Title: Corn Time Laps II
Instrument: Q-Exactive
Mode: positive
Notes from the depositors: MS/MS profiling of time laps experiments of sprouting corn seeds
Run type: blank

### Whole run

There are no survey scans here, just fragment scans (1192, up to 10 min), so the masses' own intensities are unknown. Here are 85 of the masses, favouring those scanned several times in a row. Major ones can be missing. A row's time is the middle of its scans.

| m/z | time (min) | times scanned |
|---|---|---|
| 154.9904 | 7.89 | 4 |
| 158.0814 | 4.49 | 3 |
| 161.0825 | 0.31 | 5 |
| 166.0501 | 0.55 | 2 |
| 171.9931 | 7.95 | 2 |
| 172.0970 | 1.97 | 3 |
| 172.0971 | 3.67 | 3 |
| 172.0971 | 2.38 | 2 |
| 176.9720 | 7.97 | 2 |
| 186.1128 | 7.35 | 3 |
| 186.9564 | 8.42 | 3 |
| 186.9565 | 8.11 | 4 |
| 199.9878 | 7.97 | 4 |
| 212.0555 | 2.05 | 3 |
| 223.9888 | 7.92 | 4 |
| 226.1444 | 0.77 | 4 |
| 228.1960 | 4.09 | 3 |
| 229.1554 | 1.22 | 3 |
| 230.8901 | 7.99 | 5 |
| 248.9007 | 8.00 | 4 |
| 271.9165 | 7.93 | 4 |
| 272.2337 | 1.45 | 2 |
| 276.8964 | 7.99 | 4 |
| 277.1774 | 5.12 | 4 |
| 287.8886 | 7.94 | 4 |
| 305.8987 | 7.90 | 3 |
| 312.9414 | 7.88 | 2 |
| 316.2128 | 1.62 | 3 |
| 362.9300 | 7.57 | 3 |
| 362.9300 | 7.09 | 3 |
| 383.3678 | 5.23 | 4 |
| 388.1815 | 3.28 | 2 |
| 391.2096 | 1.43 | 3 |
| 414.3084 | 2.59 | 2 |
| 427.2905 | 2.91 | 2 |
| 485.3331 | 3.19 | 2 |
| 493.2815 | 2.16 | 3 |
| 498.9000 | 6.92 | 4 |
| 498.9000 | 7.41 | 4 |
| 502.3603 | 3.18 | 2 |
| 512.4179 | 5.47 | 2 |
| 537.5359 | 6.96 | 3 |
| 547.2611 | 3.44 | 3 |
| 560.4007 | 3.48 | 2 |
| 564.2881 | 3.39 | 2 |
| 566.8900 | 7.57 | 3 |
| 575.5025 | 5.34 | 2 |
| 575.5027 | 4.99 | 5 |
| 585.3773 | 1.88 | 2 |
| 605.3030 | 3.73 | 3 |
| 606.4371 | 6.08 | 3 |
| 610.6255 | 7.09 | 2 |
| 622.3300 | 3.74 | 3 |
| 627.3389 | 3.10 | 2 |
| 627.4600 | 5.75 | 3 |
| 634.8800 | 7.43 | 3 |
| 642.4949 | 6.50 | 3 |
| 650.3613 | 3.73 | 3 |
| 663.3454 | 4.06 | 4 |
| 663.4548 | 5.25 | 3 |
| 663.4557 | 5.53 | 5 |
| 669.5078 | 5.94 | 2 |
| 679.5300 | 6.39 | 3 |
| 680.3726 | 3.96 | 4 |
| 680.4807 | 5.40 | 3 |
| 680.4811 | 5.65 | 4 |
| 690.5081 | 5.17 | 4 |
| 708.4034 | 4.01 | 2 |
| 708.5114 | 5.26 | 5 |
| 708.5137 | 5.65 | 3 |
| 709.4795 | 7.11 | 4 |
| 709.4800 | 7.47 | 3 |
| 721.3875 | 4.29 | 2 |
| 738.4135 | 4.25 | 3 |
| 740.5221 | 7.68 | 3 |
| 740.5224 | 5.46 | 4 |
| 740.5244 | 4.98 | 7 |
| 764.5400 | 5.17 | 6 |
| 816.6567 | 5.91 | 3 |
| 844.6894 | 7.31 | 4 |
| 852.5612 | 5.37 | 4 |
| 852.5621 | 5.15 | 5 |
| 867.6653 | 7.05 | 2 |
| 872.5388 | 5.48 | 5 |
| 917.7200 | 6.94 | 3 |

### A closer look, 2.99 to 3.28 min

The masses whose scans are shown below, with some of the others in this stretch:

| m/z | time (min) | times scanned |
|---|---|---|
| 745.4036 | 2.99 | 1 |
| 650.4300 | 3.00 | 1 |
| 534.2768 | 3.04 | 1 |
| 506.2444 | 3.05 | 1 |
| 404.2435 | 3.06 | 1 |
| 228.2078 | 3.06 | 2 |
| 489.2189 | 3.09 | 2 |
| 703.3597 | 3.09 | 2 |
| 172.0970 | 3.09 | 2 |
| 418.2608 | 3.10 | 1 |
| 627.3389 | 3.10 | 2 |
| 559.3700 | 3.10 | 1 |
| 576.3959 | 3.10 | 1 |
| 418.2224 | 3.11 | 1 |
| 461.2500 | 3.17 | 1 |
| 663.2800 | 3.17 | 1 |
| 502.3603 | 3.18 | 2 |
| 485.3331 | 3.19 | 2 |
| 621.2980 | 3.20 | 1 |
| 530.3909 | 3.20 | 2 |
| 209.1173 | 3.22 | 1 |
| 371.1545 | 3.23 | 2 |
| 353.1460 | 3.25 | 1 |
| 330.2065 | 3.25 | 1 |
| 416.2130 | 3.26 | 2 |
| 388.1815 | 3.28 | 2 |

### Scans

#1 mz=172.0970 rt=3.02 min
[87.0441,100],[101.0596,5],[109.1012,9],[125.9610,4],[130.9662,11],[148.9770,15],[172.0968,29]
Ion formula probably C8H14NO3+. A better scan would help confirm this.
Peaks: 87.0441 C4H7O2+ (C4H7NO lost) | 101.0596 C5H9O2+ (C3H5NO lost) | 172.0968 C8H14NO3+ (precursor)

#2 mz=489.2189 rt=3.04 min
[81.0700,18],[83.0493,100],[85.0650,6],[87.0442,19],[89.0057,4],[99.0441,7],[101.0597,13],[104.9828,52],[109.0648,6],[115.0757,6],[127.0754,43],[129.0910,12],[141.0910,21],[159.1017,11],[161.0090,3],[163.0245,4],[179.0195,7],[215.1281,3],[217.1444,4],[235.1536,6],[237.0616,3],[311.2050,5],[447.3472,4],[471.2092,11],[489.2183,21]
Precursor loses H2O to 471.2092. Formula candidates: C19H37O14+, score 0.70. Top candidate: [M+H]+ of C19H36O14. If C19H37O14+: fragments: 471.2092 C19H35O13+, 311.2050 C14H31O7+, 235.1536 C11H23O5+, 217.1444 C11H21O4+, 179.0195 C5H7O7+, 163.0245 C5H7O6+, 159.1017 C8H15O3+, 141.0910 C8H13O2+, 129.0910 C7H13O2+, 127.0754 C7H11O2+, 115.0757 C6H11O2+, 109.0648 C7H9O+, 104.9828 C2HO5+, 101.0597 C5H9O2+, 99.0441 C5H7O2+, 87.0442 C4H7O2+, 85.0650 C5H9O+, 83.0493 C5H7O+, 81.0700 C6H9+. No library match.

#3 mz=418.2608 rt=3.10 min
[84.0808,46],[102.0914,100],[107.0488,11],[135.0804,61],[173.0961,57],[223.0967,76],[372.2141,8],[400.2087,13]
Low-mass fragments fit 84.0808 C5H10N+. Commonly read as 84.0808 (lysine or pipecolate immonium), though other structures fit. Formula candidates: C24H36NO5+, score 0.29; C21H40NO5S+, score 0.09. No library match.

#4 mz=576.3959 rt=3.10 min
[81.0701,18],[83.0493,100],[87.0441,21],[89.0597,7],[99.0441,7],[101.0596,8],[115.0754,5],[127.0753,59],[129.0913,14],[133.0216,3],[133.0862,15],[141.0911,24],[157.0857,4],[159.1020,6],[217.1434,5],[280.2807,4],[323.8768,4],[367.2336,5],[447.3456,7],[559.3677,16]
C26H58NO12+; most likely C26H54O12 as [M+NH4]+. No structure assigned.
Peaks: 81.0701 C6H9+ | 83.0493 C5H7O+ | 87.0441 C4H7O2+ | 89.0597 C4H9O2+ | 99.0441 C5H7O2+ | 101.0596 C5H9O2+ | 115.0754 C6H11O2+ | 127.0753 C7H11O2+ | 129.0913 C7H13O2+ | 133.0862 C6H13O3+ | 141.0911 C8H13O2+ | 157.0857 C8H13O3+ | 159.1020 C8H15O3+ | 217.1434 C11H21O4+ | 559.3677 C26H55O12+ (NH3 lost)

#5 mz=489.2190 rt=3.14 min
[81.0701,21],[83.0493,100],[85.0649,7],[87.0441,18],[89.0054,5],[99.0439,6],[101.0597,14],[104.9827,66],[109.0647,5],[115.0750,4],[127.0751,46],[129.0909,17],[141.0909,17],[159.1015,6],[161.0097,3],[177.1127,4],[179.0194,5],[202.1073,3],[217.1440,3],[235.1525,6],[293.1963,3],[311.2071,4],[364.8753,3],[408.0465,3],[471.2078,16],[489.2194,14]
Precursor loses H2O to 471.2078. Formula candidates: C20H41O9S2+, score 0.63; C20H33N4O10+, score 0.31. Top candidate: [M+H]+ of C20H40O9S2. If C20H41O9S2+: assigned ions: 471.2078 C20H39O8S2+, 235.1525 C15H23S+, 159.1015 C8H15O3+, 141.0909 C8H13O2+, 129.0909 C7H13O2+, 127.0751 C7H11O2+, 109.0647 C7H9O+, 101.0597 C5H9O2+, 99.0439 C5H7O2+, 89.0054 C3H5OS+, 87.0441 C4H7O2+, 85.0649 C5H9O+, 83.0493 C5H7O+, 81.0701 C6H9+. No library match.

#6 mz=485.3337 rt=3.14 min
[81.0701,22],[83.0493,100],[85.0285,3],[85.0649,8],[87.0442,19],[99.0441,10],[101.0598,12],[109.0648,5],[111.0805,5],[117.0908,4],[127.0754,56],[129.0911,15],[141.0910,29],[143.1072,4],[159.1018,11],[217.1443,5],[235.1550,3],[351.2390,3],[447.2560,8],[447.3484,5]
C23H49O10+; most likely C23H48O10 as [M+H]+. No structure assigned. Likely class: Organooxygen compounds.
Peaks: 81.0701 C6H9+ | 83.0493 C5H7O+ | 85.0649 C5H9O+ | 87.0442 C4H7O2+ | 99.0441 C5H7O2+ | 101.0598 C5H9O2+ | 109.0648 C7H9O+ | 111.0805 C7H11O+ | 117.0908 C6H13O2+ | 127.0754 C7H11O2+ | 129.0911 C7H13O2+ | 141.0910 C8H13O2+ | 159.1018 C8H15O3+ | 217.1443 C11H21O4+

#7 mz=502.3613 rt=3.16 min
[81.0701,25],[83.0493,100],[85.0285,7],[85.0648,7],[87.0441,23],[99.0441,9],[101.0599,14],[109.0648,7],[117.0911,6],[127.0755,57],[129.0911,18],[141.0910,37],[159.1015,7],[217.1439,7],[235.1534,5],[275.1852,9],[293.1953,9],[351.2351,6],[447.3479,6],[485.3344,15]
Elutes with scan 6, and together they fit one molecule, C23H48O10, as [M+H]+ there and [M+NH4]+ here. So this ion is probably C23H52NO10+.
Peaks: 81.0701 C6H9+ | 83.0493 C5H7O+ | 85.0285 C4H5O2+ | 85.0648 C5H9O+ | 87.0441 C4H7O2+ | 99.0441 C5H7O2+ | 101.0599 C5H9O2+ | 109.0648 C7H9O+ | 117.0911 C6H13O2+ | 127.0755 C7H11O2+ | 129.0911 C7H13O2+ | 141.0910 C8H13O2+ | 159.1015 C8H15O3+ | 217.1439 C11H21O4+ | 235.1534 C11H23O5+ | 275.1852 C14H27O5+ | 485.3344 C23H49O10+ (NH3 lost)

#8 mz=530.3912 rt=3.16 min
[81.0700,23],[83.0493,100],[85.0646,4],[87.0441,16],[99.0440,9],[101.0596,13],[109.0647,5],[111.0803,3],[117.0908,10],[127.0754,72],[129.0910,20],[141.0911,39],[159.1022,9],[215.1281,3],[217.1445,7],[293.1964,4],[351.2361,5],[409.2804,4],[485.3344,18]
C25H56NO10+; most likely C25H52O10 as [M+NH4]+. No structure assigned.
Peaks: 81.0700 C6H9+ | 83.0493 C5H7O+ | 85.0646 C5H9O+ | 87.0441 C4H7O2+ | 99.0440 C5H7O2+ | 101.0596 C5H9O2+ | 109.0647 C7H9O+ | 117.0908 C6H13O2+ | 127.0754 C7H11O2+ | 129.0910 C7H13O2+ | 141.0911 C8H13O2+ | 159.1022 C8H15O3+ | 217.1445 C11H21O4+ | 485.3344 C23H49O10+ (C2H7N lost)

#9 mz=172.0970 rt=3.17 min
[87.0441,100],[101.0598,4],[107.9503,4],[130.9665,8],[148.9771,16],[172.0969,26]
The ion is C8H14NO3+. May be an in-source fragment.
Peaks: 87.0441 C4H7O2+ (C4H7NO lost) | 101.0598 C5H9O2+ (C3H5NO lost) | 172.0969 C8H14NO3+ (precursor)

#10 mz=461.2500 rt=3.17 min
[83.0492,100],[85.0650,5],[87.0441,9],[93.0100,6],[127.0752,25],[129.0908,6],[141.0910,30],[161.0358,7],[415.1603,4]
Low-mass fragments fit 87.0441 C4H7O2+. Formula candidates: C19H42O10P+, score 0.17. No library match.

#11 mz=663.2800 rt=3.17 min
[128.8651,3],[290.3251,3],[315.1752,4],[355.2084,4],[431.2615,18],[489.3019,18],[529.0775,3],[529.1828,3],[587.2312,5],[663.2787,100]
Formula candidates: C25H47N2O18+, score 0.08. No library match.

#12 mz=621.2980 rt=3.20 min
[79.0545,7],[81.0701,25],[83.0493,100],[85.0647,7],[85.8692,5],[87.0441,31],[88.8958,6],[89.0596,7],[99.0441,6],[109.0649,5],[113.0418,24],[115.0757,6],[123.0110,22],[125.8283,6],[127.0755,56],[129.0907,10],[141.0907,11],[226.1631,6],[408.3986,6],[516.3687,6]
Low-mass fragments fit 115.0757 C6H11O2+, 89.0596 C4H9O2+, 87.0441 C4H7O2+, 81.0701 C6H9+, 79.0545 C6H7+. No formula scored well. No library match.

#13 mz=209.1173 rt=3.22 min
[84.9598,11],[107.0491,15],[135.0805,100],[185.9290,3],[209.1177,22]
C12H17O3+; most likely C12H16O3 as [M+H]+. No structure assigned.
Peaks: 107.0491 C7H7O+ | 135.0805 C9H11O+ (C3H6O2 lost) | 209.1177 C12H17O3+ (precursor)

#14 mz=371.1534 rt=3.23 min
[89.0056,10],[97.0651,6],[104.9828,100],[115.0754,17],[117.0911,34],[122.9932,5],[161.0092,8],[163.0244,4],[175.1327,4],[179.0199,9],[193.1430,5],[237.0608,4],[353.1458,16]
Formula candidates: C14H27O11+, score 0.76. Top candidate: [M+H]+ of C14H26O11. If C14H27O11+: fragments: 353.1458 C14H25O10+, 193.1430 C9H21O4+, 179.0199 C5H7O7+, 117.0911 C6H13O2+, 115.0754 C6H11O2+, 104.9828 C2HO5+, 97.0651 C6H9O+. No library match.

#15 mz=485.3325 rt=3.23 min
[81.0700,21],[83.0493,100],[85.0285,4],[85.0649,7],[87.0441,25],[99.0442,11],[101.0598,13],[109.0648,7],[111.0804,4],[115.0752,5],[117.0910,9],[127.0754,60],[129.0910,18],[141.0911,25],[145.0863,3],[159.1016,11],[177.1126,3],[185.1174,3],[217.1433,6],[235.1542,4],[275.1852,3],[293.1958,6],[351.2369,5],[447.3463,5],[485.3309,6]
C23H49O10+; most likely C23H48O10 as [M+H]+. No structure assigned. Likely class: Organooxygen compounds.
Peaks: 81.0700 C6H9+ | 83.0493 C5H7O+ | 85.0649 C5H9O+ | 87.0441 C4H7O2+ | 99.0442 C5H7O2+ | 101.0598 C5H9O2+ | 109.0648 C7H9O+ | 111.0804 C7H11O+ | 115.0752 C6H11O2+ | 117.0910 C6H13O2+ | 127.0754 C7H11O2+ | 129.0910 C7H13O2+ | 141.0911 C8H13O2+ | 159.1016 C8H15O3+ | 217.1433 C11H21O4+ | 293.1958 C14H29O6+ | 351.2369 C17H35O7+ | 485.3309 C23H49O10+ (precursor)

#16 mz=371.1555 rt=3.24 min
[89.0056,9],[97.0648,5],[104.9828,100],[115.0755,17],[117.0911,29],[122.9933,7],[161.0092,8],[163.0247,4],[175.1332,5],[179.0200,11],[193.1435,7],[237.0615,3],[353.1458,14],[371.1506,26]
C15H31O6S2+; most likely C15H30O6S2 as [M+H]+. No structure assigned.
Peaks: 89.0056 C3H5OS+ | 97.0648 C6H9O+ | 115.0755 C6H11O2+ | 117.0911 C6H13O2+ | 161.0092 C6H9OS2+ | 175.1332 C9H19O3+ | 179.0200 C6H11O2S2+ | 193.1435 C9H21O4+ | 353.1458 C15H29O5S2+ (H2O lost)

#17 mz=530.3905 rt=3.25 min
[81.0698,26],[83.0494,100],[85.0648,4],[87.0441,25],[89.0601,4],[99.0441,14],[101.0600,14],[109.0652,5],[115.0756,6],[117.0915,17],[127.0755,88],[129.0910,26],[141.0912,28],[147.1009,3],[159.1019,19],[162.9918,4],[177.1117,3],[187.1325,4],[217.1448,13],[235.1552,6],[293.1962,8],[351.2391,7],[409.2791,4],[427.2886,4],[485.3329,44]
C25H56NO10+; most likely C25H52O10 as [M+NH4]+. No structure assigned.
Peaks: 81.0698 C6H9+ | 83.0494 C5H7O+ | 87.0441 C4H7O2+ | 99.0441 C5H7O2+ | 101.0600 C5H9O2+ | 109.0652 C7H9O+ | 115.0756 C6H11O2+ | 117.0915 C6H13O2+ | 127.0755 C7H11O2+ | 129.0910 C7H13O2+ | 141.0912 C8H13O2+ | 159.1019 C8H15O3+ | 217.1448 C11H21O4+ | 235.1552 C11H23O5+ | 427.2886 C20H43O9+ | 485.3329 C23H49O10+ (C2H7N lost)

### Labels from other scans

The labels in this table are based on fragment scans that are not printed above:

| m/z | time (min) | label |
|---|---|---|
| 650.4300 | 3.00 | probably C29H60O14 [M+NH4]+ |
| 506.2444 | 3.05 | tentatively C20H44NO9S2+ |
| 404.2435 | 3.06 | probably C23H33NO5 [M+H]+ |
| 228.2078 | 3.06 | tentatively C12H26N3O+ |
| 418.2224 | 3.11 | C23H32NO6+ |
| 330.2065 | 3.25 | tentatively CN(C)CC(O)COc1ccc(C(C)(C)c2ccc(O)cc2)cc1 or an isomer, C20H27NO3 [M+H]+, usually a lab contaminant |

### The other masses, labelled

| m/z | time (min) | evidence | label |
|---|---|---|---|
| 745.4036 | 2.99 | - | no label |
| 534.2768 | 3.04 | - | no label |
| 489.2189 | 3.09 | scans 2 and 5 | no label |
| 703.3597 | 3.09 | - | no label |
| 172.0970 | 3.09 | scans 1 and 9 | tentatively C8H14NO3+ |
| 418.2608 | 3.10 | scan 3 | no label |
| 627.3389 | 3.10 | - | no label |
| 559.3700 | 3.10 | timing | probably [M+H]+ of the molecule that gives 576.3959 (C26H54O12) |
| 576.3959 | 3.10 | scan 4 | probably C26H54O12 [M+NH4]+ |
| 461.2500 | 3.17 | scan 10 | no label |
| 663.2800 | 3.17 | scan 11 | no label |
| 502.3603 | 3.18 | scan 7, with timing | probably [M+NH4]+ of the molecule that gives 485.3331 (C23H48O10) |
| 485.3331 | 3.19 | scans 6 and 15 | probably C23H48O10 [M+H]+ |
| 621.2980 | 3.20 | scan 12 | no label |
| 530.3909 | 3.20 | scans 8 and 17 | probably C25H52O10 [M+NH4]+ |
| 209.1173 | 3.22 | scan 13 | probably C12H16O3 [M+H]+ |
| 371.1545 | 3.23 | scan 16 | probably C15H30O6S2 [M+H]+ |
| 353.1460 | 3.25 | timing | probably [M+H-H2O]+ of the molecule that gives 371.1545 (C15H30O6S2) |
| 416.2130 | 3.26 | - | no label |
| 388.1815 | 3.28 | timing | probably [M+NH4]+ of the molecule that gives 371.1545 (C15H30O6S2) |

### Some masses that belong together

- At 3.10 min, 2 masses probably come from one molecule, C26H54O12: 576.3959 [M+NH4]+ and 559.3700 [M+H]+.
- At 3.19 min, 2 masses probably come from one molecule, C23H48O10: 485.3331 [M+H]+ and 502.3603 [M+NH4]+.
- At 3.23 min, 3 masses probably come from one molecule, C15H30O6S2: 371.1545 [M+H]+, 388.1815 [M+NH4]+ and 353.1460 [M+H-H2O]+.